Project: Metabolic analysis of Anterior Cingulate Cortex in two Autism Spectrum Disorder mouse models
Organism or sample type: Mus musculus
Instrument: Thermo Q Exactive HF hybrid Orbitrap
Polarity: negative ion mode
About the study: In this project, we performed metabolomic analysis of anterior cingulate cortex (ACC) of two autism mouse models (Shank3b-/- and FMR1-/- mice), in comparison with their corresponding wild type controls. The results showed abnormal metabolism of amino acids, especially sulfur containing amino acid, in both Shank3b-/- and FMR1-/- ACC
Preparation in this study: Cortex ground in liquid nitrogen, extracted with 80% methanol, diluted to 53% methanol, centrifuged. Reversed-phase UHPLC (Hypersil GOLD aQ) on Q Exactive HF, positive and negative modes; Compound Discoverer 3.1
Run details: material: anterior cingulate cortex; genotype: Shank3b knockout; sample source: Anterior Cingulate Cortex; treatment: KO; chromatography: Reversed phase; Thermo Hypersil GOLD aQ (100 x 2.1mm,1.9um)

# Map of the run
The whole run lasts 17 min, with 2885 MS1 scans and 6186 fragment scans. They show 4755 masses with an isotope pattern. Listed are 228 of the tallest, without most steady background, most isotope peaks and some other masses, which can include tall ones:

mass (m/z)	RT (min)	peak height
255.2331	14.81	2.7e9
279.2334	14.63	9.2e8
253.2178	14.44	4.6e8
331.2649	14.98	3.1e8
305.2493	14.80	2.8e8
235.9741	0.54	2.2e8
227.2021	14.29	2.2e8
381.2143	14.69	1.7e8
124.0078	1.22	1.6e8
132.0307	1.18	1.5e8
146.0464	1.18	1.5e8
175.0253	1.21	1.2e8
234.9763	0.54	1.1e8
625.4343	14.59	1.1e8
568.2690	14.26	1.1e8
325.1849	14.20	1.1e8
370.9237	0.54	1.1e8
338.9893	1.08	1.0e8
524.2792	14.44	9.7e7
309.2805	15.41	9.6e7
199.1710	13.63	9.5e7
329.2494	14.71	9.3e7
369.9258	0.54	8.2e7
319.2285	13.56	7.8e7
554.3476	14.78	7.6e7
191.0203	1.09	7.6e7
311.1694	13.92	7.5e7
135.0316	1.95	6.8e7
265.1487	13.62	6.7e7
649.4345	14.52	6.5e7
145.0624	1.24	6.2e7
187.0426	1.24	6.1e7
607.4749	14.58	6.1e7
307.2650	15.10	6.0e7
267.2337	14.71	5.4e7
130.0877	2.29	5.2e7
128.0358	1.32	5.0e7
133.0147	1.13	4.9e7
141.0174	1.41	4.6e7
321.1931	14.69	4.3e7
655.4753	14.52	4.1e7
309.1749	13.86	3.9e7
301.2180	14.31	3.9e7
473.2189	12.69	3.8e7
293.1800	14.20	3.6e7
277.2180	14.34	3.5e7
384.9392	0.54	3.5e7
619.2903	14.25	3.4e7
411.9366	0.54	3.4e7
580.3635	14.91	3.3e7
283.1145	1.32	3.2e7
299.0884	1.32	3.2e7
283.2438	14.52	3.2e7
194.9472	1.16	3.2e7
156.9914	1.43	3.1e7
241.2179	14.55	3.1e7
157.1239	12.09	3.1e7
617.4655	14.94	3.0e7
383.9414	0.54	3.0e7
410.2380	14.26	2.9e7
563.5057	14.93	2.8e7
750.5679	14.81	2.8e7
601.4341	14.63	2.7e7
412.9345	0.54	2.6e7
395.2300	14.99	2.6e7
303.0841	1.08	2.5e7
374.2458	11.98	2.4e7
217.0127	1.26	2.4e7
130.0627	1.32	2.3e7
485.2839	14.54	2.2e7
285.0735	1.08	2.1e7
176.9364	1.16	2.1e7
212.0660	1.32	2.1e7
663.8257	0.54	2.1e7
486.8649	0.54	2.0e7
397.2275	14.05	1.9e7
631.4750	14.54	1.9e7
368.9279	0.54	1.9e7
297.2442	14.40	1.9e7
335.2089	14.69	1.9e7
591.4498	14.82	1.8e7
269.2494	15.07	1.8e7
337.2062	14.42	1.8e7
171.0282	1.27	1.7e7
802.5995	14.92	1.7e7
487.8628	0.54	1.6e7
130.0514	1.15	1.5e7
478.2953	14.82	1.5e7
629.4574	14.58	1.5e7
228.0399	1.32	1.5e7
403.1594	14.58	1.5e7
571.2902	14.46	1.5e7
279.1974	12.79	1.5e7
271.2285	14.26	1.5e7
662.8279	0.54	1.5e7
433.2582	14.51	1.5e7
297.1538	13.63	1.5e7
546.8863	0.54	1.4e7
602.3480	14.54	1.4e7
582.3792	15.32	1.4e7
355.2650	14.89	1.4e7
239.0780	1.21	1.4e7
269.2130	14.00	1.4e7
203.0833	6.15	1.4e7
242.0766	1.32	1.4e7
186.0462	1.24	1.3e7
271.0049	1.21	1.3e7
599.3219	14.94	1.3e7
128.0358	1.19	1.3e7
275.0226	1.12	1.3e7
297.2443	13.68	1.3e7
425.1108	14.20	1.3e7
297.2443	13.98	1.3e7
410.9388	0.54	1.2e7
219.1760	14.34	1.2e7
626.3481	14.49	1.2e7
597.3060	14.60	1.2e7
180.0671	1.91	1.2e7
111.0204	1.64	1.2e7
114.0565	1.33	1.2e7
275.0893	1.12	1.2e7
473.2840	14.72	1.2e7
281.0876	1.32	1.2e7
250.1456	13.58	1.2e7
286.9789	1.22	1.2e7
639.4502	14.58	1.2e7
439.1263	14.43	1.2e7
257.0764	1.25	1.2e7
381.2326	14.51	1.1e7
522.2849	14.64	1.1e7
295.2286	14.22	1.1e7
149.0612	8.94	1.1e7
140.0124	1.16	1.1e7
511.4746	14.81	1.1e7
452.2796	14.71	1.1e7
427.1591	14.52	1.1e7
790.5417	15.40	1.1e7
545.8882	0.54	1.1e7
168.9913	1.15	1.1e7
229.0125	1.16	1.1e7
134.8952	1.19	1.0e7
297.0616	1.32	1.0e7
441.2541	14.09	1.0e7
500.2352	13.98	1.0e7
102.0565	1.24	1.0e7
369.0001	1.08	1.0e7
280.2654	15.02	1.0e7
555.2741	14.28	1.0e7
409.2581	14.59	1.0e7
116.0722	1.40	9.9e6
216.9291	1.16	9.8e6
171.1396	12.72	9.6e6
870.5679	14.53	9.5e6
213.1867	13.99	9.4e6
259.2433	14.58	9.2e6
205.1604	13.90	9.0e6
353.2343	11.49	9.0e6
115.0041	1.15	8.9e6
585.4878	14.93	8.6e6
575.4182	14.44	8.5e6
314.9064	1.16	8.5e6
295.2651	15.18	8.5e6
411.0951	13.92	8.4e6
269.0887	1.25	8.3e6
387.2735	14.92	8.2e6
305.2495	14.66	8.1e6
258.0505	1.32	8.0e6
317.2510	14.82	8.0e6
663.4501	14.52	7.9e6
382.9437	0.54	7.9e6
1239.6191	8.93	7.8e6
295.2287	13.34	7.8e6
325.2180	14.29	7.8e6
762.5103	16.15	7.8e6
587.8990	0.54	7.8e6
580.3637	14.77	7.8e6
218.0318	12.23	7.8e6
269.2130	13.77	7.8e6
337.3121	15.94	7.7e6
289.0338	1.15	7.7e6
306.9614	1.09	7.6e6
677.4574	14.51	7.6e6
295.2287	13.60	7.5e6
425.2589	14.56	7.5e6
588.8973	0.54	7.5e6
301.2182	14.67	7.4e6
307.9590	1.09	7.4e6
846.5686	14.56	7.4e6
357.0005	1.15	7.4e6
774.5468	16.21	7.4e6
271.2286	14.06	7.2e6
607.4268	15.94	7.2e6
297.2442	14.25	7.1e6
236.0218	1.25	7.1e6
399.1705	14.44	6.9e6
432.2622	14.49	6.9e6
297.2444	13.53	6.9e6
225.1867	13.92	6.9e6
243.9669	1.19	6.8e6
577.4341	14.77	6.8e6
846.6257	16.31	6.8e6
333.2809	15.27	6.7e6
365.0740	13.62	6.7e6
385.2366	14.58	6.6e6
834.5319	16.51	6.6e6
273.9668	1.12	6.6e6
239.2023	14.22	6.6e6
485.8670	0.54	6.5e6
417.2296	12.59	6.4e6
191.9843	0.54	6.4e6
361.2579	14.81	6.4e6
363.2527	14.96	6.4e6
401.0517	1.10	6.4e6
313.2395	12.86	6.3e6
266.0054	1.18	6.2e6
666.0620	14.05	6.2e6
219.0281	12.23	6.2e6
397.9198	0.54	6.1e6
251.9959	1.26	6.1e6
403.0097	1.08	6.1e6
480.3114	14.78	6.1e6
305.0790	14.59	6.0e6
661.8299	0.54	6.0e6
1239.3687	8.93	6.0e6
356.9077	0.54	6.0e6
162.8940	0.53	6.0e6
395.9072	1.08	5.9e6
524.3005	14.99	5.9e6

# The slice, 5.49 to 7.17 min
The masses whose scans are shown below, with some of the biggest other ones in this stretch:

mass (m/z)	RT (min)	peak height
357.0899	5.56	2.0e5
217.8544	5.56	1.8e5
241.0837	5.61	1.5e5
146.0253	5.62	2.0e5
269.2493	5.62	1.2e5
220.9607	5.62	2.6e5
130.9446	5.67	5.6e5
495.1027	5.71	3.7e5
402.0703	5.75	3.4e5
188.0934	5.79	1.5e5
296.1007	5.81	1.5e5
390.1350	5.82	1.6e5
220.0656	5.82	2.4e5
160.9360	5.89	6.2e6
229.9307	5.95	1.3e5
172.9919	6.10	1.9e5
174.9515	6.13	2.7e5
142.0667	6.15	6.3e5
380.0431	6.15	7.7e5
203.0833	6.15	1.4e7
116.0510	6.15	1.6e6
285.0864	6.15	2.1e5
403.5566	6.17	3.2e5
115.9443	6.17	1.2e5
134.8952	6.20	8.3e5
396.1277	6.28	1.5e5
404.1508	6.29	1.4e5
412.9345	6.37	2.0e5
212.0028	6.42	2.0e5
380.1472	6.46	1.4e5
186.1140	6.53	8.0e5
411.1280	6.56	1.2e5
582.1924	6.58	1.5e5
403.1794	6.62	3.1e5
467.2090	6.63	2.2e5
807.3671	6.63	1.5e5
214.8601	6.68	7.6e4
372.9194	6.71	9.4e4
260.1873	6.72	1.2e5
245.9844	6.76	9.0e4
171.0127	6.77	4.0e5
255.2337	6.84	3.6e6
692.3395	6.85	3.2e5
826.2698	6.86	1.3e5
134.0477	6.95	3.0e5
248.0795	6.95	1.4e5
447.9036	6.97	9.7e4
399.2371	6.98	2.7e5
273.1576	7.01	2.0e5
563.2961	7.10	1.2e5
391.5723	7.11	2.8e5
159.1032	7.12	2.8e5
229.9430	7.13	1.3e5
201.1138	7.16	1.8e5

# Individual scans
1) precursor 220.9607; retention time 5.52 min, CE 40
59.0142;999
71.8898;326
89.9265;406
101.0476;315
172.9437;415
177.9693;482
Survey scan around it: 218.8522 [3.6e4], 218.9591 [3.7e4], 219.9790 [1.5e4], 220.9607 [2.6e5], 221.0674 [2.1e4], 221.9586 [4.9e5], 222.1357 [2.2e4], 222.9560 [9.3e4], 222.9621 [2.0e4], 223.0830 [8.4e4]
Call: Likely inorganic or metal-containing ion. A better scan would help confirm this.

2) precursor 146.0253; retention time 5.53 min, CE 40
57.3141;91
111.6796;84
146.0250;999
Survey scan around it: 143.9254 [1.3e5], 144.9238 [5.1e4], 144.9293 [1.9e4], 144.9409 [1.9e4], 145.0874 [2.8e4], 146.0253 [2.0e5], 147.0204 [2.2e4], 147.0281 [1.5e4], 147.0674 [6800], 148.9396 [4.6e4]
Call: Ion formula C8H4NO2-; adduct and structure open. A better scan would help confirm this.

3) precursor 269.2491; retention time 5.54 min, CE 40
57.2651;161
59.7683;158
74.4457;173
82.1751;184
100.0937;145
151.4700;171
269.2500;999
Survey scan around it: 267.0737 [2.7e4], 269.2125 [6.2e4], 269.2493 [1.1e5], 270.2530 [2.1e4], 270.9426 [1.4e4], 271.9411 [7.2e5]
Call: Tentative composition C17H33O2-. A better scan would help confirm this.

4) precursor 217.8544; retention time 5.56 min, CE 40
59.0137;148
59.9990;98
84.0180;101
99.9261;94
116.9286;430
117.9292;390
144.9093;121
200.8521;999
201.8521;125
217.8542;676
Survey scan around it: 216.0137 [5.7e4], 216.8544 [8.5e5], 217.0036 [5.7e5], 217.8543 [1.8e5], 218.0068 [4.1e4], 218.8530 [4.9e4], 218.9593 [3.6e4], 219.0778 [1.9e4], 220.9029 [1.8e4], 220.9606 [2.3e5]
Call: Likely inorganic or metal-containing ion.

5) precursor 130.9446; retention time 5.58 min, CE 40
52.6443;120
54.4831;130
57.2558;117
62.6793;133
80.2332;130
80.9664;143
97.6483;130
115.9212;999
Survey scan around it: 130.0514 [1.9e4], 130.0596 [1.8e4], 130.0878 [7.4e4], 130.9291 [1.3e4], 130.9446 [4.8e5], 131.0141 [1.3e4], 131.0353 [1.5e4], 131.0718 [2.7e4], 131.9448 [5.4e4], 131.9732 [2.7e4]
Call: Likely inorganic or metal-containing ion. A better scan would help confirm this.

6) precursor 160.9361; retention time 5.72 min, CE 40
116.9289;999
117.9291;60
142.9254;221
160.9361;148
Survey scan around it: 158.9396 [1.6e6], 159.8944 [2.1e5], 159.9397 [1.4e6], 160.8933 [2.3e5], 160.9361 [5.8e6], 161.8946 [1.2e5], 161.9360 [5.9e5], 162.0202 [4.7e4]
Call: Likely inorganic or metal-containing ion.

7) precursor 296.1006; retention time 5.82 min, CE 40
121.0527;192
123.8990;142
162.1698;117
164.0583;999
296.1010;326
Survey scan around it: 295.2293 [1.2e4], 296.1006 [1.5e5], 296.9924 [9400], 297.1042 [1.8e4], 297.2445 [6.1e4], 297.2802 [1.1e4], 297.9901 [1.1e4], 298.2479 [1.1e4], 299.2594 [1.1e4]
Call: Likely formula C11H15N5O5 ([M-H]-, ion C11H14N5O5-).
Annotated peaks: 296.1010 C11H14N5O5- precursor; 164.0583 C6H6N5O- (C5H8O4 lost); 121.0527 C5H5N4- (C6H9NO5 lost)

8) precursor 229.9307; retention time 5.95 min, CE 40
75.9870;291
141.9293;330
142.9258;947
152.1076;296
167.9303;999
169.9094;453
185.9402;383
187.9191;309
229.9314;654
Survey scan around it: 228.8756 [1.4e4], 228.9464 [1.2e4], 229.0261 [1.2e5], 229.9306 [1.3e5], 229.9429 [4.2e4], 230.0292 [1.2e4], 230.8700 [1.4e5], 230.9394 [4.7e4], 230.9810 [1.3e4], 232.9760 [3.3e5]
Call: Likely inorganic or metal-containing ion.

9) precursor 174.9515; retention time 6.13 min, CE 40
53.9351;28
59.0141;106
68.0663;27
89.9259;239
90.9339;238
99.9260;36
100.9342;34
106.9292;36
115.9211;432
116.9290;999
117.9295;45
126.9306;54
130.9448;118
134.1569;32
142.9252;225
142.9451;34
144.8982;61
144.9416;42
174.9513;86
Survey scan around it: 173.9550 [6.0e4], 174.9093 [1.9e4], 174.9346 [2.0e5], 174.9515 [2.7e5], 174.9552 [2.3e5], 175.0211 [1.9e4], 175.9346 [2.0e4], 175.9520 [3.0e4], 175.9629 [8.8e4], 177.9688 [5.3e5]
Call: Likely inorganic or metal-containing ion. The spectrum may be mixed.

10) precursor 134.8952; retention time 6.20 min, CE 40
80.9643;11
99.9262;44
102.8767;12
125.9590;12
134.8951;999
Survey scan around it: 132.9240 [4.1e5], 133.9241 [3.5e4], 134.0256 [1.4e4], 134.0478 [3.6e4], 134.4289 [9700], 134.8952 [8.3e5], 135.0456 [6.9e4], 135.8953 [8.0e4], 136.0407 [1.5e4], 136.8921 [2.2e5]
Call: Likely inorganic or metal-containing ion.

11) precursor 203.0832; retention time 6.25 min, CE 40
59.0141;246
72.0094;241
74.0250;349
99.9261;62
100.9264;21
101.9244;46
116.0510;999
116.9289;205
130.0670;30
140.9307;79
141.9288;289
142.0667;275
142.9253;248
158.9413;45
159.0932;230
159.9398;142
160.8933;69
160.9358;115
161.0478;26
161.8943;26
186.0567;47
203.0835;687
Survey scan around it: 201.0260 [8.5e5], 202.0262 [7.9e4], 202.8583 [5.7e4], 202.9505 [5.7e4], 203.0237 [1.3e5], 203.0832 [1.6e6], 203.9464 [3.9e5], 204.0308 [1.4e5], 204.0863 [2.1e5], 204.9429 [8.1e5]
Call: [M-H]- of C11H12N2O2, probably Tryptophan, NC(Cc1c[nH]c2ccccc12)C(=O)O. Class: Indoles and derivatives.
Annotated peaks: 203.0835 C11H11N2O2- precursor; 186.0567 C11H8NO2- (NH3 lost); 159.0932 C10H11N2- (CO2 lost); 142.0667 C10H8N- (CH3NO2 lost); 116.0510 C8H6N- from *c1c[nH]c2ccccc12; 74.0250 C2H4NO2- glycinate; 72.0094 C2H2NO2- (C9H9N lost); 59.0141 C2H3O2- acetate or sugar cross-ring ion
Ranked candidates for C11H12N2O2 [M-H]-: Tryptophan, NC(Cc1c[nH]c2ccccc12)C(=O)O: 83%; 3-amino-3-(1H-indol-3-yl)propanoic acid, NC(CC(=O)O)c1c[nH]c2ccccc12: 3%; something else: 14%

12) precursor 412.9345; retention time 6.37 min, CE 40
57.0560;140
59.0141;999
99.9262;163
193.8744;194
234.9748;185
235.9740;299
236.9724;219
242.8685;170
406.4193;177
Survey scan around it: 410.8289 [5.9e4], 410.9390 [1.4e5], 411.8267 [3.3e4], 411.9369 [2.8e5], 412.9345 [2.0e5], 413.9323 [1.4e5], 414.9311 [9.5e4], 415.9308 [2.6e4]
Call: Likely inorganic or metal-containing ion.

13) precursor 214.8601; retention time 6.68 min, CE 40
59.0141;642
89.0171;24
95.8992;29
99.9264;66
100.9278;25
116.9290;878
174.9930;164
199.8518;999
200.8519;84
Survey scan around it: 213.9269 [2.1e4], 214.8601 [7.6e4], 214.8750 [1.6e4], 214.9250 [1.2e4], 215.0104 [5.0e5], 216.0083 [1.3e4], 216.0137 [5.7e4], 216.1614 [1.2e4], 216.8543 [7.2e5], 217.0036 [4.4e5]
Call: Likely inorganic or metal-containing ion. The spectrum may be mixed.

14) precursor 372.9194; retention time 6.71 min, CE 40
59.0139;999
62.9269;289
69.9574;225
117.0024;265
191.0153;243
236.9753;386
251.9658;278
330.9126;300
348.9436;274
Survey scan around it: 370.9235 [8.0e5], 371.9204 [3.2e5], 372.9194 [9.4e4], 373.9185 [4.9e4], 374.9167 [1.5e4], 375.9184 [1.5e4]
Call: Likely inorganic or metal-containing ion.

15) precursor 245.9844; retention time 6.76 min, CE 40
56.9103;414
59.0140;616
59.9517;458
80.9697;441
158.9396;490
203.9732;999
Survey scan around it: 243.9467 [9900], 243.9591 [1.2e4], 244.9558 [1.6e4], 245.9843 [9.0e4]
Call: Likely inorganic or metal-containing ion.

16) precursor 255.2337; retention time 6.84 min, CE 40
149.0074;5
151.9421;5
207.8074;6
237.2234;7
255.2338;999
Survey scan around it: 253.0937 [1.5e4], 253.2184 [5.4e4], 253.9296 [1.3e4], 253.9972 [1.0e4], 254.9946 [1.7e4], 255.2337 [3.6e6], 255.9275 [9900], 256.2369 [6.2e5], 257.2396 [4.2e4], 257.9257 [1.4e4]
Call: Ion formula C16H31O2-; adduct and structure open.

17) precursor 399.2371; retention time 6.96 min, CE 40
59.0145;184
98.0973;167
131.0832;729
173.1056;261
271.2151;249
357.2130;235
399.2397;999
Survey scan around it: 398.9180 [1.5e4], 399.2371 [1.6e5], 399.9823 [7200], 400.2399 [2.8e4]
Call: Likely formula C17H32N6O5 ([M-H]-, ion C17H31N6O5-).
Annotated peaks: 399.2397 C17H31N6O5- precursor; 271.2151 C13H27N4O2- (C4H4N2O3 lost); 173.1056 C6H13N4O2-; 131.0832 C5H11N2O2-; 98.0973 C6H12N-; 59.0145 C2H3O2-

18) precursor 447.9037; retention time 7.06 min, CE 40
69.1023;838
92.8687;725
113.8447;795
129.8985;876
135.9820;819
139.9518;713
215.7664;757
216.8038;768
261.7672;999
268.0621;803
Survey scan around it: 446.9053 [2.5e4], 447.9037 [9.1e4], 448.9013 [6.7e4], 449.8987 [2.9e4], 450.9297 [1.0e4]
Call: Likely inorganic or metal-containing ion.

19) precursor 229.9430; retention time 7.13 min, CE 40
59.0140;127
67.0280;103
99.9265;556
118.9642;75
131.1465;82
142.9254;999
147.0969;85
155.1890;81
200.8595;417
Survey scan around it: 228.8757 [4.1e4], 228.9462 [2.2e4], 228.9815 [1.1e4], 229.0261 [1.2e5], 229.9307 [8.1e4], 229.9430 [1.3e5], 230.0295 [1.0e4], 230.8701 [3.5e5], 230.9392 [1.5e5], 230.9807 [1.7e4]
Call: Likely inorganic or metal-containing ion.

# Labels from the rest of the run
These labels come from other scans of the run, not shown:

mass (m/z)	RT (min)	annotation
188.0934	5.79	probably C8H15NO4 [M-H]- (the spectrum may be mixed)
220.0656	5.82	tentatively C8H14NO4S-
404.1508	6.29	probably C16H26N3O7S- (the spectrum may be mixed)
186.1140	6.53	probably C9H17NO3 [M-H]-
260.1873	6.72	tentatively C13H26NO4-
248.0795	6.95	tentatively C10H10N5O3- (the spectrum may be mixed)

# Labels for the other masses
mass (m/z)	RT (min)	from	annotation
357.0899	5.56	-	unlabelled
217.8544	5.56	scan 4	probably an inorganic or metal-containing ion
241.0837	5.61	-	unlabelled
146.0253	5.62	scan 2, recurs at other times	probably C8H4NO2- (perhaps background, or a peak's tail)
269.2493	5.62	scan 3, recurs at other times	tentatively C17H33O2- (perhaps background, or a peak's tail)
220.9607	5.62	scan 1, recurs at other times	probably an inorganic or metal-containing ion (perhaps background, or a peak's tail)
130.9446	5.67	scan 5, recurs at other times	probably an inorganic or metal-containing ion (perhaps background, or a peak's tail)
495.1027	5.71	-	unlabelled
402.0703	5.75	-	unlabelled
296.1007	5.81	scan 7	probably C11H15N5O5 [M-H]-
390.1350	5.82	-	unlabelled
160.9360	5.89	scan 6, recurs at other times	probably an inorganic or metal-containing ion (perhaps background, or a peak's tail)
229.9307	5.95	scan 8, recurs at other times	probably an inorganic or metal-containing ion (perhaps background, or a peak's tail)
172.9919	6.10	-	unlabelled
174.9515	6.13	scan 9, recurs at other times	probably an inorganic or metal-containing ion (perhaps background, or a peak's tail)
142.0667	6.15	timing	probably an in-source fragment of the molecule that gives 203.0833 (likely Tryptophan)
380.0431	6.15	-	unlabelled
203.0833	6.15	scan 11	likely Tryptophan, C11H12N2O2 [M-H]-
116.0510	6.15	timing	probably an in-source fragment of the molecule that gives 203.0833 (likely Tryptophan)
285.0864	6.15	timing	probably [M-H+CH3COONa]- of the molecule that gives 203.0833 (likely Tryptophan)
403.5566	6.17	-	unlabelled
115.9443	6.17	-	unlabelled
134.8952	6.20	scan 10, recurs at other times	probably an inorganic or metal-containing ion (perhaps background, or a peak's tail)
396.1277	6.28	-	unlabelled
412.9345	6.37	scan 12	probably an inorganic or metal-containing ion
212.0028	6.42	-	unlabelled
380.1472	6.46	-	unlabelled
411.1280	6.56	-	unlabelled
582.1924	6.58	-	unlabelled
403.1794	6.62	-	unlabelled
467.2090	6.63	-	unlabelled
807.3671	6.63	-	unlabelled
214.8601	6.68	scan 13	probably an inorganic or metal-containing ion
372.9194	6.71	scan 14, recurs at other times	probably an inorganic or metal-containing ion (perhaps background, or a peak's tail)
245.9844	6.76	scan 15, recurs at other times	probably an inorganic or metal-containing ion (perhaps background, or a peak's tail)
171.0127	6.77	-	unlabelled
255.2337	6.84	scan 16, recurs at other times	probably C16H31O2- (perhaps background, or a peak's tail)
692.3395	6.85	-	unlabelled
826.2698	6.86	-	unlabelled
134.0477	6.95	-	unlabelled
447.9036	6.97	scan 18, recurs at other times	probably an inorganic or metal-containing ion (perhaps background, or a peak's tail)
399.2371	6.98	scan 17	probably C17H32N6O5 [M-H]-
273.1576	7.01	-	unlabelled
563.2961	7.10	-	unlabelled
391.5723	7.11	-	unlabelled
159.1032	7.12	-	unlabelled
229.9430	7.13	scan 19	probably an inorganic or metal-containing ion
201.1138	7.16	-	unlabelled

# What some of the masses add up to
- At 6.15 min, 4 masses probably come from one molecule, likely Tryptophan (C11H12N2O2): 203.0833 [M-H]-, 285.0864 [M-H+CH3COONa]-, 116.0510 fragment and 142.0667 fragment.